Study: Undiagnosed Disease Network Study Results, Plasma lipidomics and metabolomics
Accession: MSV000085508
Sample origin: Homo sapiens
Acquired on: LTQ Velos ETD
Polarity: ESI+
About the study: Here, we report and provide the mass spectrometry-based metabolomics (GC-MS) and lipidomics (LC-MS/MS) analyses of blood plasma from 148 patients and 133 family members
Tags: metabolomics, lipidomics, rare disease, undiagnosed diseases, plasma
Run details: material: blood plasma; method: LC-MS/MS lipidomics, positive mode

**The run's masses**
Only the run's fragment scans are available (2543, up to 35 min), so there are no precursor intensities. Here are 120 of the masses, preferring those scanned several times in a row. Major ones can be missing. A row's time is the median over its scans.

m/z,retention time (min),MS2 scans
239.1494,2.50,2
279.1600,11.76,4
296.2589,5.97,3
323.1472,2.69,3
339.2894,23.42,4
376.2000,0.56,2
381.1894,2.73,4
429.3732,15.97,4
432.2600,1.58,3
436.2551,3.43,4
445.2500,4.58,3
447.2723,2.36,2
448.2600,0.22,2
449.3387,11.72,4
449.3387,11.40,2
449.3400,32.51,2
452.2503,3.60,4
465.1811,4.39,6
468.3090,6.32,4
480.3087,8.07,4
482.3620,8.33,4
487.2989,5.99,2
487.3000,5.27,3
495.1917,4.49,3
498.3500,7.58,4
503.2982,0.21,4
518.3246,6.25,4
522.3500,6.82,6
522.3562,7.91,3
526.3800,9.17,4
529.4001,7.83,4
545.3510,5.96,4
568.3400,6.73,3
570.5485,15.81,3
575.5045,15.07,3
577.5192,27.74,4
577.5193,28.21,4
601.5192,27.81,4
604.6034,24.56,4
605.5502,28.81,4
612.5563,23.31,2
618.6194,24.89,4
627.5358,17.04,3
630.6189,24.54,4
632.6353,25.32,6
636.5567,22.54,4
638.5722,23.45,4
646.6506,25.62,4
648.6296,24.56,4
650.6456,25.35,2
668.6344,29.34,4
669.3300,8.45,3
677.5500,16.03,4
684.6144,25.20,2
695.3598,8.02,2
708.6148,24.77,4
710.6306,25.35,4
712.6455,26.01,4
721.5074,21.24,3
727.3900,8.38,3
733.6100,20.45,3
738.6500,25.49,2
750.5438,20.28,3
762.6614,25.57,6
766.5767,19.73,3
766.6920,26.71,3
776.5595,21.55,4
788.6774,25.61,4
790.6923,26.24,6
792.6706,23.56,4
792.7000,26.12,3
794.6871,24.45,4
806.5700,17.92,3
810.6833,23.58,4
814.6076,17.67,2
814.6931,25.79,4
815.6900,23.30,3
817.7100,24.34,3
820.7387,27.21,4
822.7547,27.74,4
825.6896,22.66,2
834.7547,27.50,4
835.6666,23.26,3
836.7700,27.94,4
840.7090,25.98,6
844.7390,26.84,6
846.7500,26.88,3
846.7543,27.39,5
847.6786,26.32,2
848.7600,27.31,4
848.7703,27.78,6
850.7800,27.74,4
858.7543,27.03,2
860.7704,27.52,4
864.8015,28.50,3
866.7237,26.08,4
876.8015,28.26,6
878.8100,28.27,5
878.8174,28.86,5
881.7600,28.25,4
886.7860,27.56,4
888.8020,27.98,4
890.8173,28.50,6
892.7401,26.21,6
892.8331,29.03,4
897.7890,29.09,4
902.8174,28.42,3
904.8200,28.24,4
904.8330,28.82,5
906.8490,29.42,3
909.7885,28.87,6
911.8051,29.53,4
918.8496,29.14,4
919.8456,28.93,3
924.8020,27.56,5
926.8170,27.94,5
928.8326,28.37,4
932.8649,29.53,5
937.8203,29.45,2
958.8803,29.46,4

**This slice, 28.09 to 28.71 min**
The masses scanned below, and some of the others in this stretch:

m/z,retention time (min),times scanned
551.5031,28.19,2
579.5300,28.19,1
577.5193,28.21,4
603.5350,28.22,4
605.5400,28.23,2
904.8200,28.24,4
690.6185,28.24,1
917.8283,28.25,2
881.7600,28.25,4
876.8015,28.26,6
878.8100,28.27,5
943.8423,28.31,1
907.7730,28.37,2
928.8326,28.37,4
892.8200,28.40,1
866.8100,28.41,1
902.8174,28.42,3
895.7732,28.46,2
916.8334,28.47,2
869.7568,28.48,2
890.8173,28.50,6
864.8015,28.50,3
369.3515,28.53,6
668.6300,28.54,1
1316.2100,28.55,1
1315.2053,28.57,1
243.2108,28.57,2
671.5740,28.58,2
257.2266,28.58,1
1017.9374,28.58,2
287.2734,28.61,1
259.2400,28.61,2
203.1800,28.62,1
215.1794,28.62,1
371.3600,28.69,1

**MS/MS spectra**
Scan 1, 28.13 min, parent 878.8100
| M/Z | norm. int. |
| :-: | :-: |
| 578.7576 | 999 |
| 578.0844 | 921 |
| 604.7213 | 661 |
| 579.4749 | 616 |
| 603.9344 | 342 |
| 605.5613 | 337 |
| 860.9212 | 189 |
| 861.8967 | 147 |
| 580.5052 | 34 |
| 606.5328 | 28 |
Best ion formula, uncertain: C55H106NO6+. What was isolated is the M+2 isotope of that ion.

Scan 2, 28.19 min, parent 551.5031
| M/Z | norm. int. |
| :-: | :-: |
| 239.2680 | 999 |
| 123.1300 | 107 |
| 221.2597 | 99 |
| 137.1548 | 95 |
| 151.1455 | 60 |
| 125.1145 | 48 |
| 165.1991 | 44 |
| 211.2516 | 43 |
The ion is C35H67O4+. A better scan would help confirm this.

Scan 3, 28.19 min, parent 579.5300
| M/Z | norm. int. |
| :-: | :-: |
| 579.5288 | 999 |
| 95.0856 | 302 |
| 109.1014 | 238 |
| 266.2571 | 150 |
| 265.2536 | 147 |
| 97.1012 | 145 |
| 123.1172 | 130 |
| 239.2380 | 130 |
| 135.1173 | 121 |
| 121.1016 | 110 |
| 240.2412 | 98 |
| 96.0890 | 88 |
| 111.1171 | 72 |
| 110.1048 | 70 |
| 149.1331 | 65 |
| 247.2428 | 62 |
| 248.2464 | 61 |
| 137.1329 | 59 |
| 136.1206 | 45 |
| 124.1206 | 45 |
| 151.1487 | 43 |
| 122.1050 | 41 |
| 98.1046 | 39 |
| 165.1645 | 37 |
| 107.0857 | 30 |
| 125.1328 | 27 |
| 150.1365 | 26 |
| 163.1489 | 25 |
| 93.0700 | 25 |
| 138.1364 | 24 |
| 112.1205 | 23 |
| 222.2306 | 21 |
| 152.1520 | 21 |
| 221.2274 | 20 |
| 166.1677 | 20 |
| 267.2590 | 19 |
Low-mass fragments fit 165.1645 C12H21+, 163.1489 C12H19+, 151.1487 C11H19+, 149.1331 C11H17+, 137.1329 C10H17+, 135.1173 C10H15+, 125.1328 C9H17+, 123.1172 C9H15+, 121.1016 C9H13+, 111.1171 C8H15+, 109.1014 C8H13+, 107.0857 C8H11+, 97.1012 C7H13+, 95.0856 C7H11+, 93.0700 C7H9+. No confident formula. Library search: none.

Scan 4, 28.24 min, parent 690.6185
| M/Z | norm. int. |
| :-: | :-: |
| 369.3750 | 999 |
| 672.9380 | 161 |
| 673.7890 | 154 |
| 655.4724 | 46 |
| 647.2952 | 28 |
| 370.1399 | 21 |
Likely the lipid CE 20:4 (C47H76O2, [M+NH4]+). A better scan would help confirm this.
Assigned peaks:
  369.3750 = C24H49O2+

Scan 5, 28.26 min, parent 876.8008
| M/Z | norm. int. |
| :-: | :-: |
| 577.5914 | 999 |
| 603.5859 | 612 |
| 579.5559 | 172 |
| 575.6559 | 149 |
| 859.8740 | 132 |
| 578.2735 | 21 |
Best ion formula, uncertain: C55H106NO6+. A better scan would help confirm this.

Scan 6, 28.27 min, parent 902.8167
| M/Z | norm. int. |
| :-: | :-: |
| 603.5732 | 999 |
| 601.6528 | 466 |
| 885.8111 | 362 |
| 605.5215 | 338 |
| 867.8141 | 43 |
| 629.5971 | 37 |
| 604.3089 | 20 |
Best ion formula, uncertain: C57H108NO6+.
Assigned peaks:
  603.5732 = C40H75O3+

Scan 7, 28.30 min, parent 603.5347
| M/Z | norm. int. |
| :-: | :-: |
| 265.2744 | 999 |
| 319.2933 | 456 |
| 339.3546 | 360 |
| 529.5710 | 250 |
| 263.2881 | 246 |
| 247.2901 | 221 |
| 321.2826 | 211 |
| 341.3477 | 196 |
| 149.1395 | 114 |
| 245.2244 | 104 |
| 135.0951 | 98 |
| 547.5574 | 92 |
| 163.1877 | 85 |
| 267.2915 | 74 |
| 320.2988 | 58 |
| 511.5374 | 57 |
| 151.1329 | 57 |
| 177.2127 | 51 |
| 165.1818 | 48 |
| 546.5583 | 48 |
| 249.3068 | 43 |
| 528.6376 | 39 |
Best ion formula, uncertain: C39H71O4+. A better scan would help confirm this.

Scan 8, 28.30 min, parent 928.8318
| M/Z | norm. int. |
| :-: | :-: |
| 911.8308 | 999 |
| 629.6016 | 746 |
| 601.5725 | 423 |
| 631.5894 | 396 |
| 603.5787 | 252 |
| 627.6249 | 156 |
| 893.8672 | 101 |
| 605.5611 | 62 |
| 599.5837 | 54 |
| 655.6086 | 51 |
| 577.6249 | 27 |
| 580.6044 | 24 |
The ion is C59H110NO6+. A better scan would help confirm this.

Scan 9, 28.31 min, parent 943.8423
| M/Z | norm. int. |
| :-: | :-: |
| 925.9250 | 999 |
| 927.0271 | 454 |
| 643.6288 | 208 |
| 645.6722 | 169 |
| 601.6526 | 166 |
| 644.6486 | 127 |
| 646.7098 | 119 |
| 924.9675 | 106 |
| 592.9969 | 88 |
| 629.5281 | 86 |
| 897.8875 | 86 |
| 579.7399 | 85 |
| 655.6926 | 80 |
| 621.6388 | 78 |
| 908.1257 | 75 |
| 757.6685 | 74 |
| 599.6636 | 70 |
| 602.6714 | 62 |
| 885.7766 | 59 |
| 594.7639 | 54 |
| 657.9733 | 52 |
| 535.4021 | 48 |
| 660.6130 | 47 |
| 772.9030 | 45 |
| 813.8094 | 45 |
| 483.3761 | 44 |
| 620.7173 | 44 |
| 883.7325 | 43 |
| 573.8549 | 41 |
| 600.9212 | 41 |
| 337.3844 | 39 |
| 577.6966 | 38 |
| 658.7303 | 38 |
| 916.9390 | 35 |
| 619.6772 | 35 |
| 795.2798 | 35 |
Best ion formula, uncertain: C59H111N2O6+. Another ion of the same compound would help confirm this.

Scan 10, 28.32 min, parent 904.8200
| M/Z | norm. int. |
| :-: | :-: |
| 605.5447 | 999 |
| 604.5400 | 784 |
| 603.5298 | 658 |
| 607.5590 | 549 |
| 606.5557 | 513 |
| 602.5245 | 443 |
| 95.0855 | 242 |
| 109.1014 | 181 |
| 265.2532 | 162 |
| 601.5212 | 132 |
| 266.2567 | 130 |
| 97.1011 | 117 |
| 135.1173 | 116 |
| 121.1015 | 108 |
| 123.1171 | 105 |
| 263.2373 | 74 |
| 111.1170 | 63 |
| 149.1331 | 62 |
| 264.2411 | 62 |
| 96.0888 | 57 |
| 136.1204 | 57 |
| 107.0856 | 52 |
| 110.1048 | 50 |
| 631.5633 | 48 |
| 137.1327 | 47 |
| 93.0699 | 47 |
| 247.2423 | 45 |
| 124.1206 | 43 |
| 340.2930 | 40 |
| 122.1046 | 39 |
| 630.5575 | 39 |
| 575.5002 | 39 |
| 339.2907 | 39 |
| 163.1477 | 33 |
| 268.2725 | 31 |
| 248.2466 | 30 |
Best ion formula, uncertain: C57H108NO6+. What was isolated is the M+2 isotope of that ion.

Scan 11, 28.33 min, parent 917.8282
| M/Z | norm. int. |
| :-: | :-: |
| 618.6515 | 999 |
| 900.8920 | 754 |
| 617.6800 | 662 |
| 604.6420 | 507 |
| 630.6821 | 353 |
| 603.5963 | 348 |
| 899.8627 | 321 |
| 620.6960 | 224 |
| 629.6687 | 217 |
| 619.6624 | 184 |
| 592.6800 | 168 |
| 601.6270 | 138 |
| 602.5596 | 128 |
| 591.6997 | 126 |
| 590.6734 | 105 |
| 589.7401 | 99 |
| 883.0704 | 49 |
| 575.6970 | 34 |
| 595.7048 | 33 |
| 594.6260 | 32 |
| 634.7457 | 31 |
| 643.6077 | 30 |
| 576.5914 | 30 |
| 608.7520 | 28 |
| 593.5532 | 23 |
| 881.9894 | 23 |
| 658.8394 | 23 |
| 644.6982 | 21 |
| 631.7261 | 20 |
Best ion formula, uncertain: C57H109N2O6+. Another ion of the same compound would help confirm this.

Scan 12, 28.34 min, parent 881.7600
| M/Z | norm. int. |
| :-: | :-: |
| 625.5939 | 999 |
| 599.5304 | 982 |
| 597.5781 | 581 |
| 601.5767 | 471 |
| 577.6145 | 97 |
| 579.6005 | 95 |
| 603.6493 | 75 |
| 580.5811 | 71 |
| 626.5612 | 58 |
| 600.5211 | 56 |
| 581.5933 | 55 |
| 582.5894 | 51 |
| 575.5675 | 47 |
Best ion formula, uncertain: C57H101O6+.

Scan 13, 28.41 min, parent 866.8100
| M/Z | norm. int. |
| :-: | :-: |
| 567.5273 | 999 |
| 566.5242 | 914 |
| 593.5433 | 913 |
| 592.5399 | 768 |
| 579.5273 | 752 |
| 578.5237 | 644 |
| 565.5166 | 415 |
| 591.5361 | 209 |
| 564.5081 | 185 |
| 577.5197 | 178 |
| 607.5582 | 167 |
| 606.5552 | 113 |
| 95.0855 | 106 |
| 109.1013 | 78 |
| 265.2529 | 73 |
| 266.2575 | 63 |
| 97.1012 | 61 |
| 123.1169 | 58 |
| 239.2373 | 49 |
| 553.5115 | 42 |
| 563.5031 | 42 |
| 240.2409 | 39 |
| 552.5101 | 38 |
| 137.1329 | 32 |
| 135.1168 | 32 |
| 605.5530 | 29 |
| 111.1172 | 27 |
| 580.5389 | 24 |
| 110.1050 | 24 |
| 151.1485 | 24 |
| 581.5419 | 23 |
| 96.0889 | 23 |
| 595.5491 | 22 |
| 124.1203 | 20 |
Best ion formula, uncertain: C54H106NO6+. What was isolated is the M+2 isotope of that ion.

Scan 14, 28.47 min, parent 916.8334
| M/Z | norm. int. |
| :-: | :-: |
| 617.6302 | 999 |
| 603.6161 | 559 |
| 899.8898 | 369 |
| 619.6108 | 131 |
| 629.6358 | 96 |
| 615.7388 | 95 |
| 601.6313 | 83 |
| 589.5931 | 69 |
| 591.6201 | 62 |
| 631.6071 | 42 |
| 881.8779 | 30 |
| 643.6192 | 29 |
Best ion formula, uncertain: C58H110NO6+.

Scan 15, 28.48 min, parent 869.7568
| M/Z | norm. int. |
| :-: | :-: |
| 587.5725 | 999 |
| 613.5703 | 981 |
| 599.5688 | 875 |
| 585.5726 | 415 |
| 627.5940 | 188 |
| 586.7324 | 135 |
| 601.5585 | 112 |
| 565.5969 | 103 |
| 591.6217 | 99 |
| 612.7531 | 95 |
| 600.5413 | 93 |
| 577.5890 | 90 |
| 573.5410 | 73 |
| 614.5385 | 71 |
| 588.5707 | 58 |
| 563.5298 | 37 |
The ion is C54H102NaO6+. A better scan would help confirm this.

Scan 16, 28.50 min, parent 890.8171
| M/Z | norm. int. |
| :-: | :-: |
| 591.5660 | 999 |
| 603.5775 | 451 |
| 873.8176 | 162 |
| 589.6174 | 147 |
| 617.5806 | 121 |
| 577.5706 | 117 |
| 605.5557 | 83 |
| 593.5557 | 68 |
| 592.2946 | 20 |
Best ion formula, uncertain: C56H108NO6+.

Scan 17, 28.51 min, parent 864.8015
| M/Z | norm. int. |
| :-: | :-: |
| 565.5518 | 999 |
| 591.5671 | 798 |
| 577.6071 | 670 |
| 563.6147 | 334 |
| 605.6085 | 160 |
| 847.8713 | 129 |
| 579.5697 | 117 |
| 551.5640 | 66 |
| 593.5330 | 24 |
The ion is C54H106NO6+. A better scan would help confirm this.

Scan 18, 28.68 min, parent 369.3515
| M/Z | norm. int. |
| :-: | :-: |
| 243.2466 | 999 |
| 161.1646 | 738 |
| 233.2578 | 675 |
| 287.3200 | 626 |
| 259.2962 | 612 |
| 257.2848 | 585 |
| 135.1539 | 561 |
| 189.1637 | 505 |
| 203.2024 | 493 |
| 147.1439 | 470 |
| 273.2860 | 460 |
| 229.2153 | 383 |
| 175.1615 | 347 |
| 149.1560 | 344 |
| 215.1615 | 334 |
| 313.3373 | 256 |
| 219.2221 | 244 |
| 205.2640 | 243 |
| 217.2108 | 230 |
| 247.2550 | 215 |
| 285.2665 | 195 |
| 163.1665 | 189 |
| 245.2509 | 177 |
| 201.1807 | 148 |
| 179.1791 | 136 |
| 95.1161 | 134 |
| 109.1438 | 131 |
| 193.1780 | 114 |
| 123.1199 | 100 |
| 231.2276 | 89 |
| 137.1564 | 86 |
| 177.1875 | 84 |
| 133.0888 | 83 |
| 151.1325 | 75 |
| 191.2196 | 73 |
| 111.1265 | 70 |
The ion is C27H45+. A better scan would help confirm this. Much of the strong signal is not assigned to this ion.

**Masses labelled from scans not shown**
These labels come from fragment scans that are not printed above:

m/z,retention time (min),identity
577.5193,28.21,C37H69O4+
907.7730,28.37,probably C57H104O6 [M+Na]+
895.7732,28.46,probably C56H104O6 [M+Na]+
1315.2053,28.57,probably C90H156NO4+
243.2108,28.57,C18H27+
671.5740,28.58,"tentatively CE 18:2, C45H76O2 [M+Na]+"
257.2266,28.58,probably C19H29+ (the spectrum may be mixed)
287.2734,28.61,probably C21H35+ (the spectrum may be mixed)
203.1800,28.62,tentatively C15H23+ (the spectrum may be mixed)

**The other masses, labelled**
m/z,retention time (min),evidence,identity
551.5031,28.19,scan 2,probably C35H67O4+
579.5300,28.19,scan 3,no label
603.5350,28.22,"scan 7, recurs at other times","tentatively C39H71O4+ (perhaps background, or a peak's tail)"
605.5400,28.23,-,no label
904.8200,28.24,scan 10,perhaps an isotope peak of C57H108NO6+
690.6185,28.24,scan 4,"likely CE 20:4, C47H76O2 [M+NH4]+"
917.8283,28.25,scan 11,tentatively C57H109N2O6+
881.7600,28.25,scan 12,tentatively C57H101O6+
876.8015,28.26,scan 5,tentatively C55H106NO6+
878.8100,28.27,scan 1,perhaps an isotope peak of C55H106NO6+
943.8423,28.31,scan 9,tentatively C59H111N2O6+
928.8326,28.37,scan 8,probably C59H110NO6+
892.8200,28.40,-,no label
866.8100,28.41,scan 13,perhaps an isotope peak of C54H106NO6+
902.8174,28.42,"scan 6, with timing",probably [M+NH4]+ of the molecule that gives 907.7730 (C57H104O6)
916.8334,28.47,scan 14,tentatively C58H110NO6+
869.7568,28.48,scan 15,probably C54H102NaO6+
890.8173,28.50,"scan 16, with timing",probably [M+NH4]+ of the molecule that gives 895.7732 (C56H104O6)
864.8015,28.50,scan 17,probably C54H106NO6+
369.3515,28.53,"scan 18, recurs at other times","probably C27H45+ (the spectrum may be mixed) (perhaps background, or a peak's tail)"
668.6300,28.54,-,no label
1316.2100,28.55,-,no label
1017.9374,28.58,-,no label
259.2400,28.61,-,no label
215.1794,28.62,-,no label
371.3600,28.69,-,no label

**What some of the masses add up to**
- At 28.37 min, 2 masses probably come from one molecule, C57H104O6: 907.7730 [M+Na]+ and 902.8174 [M+NH4]+.
- At 28.46 min, 2 masses probably come from one molecule, C56H104O6: 895.7732 [M+Na]+ and 890.8173 [M+NH4]+.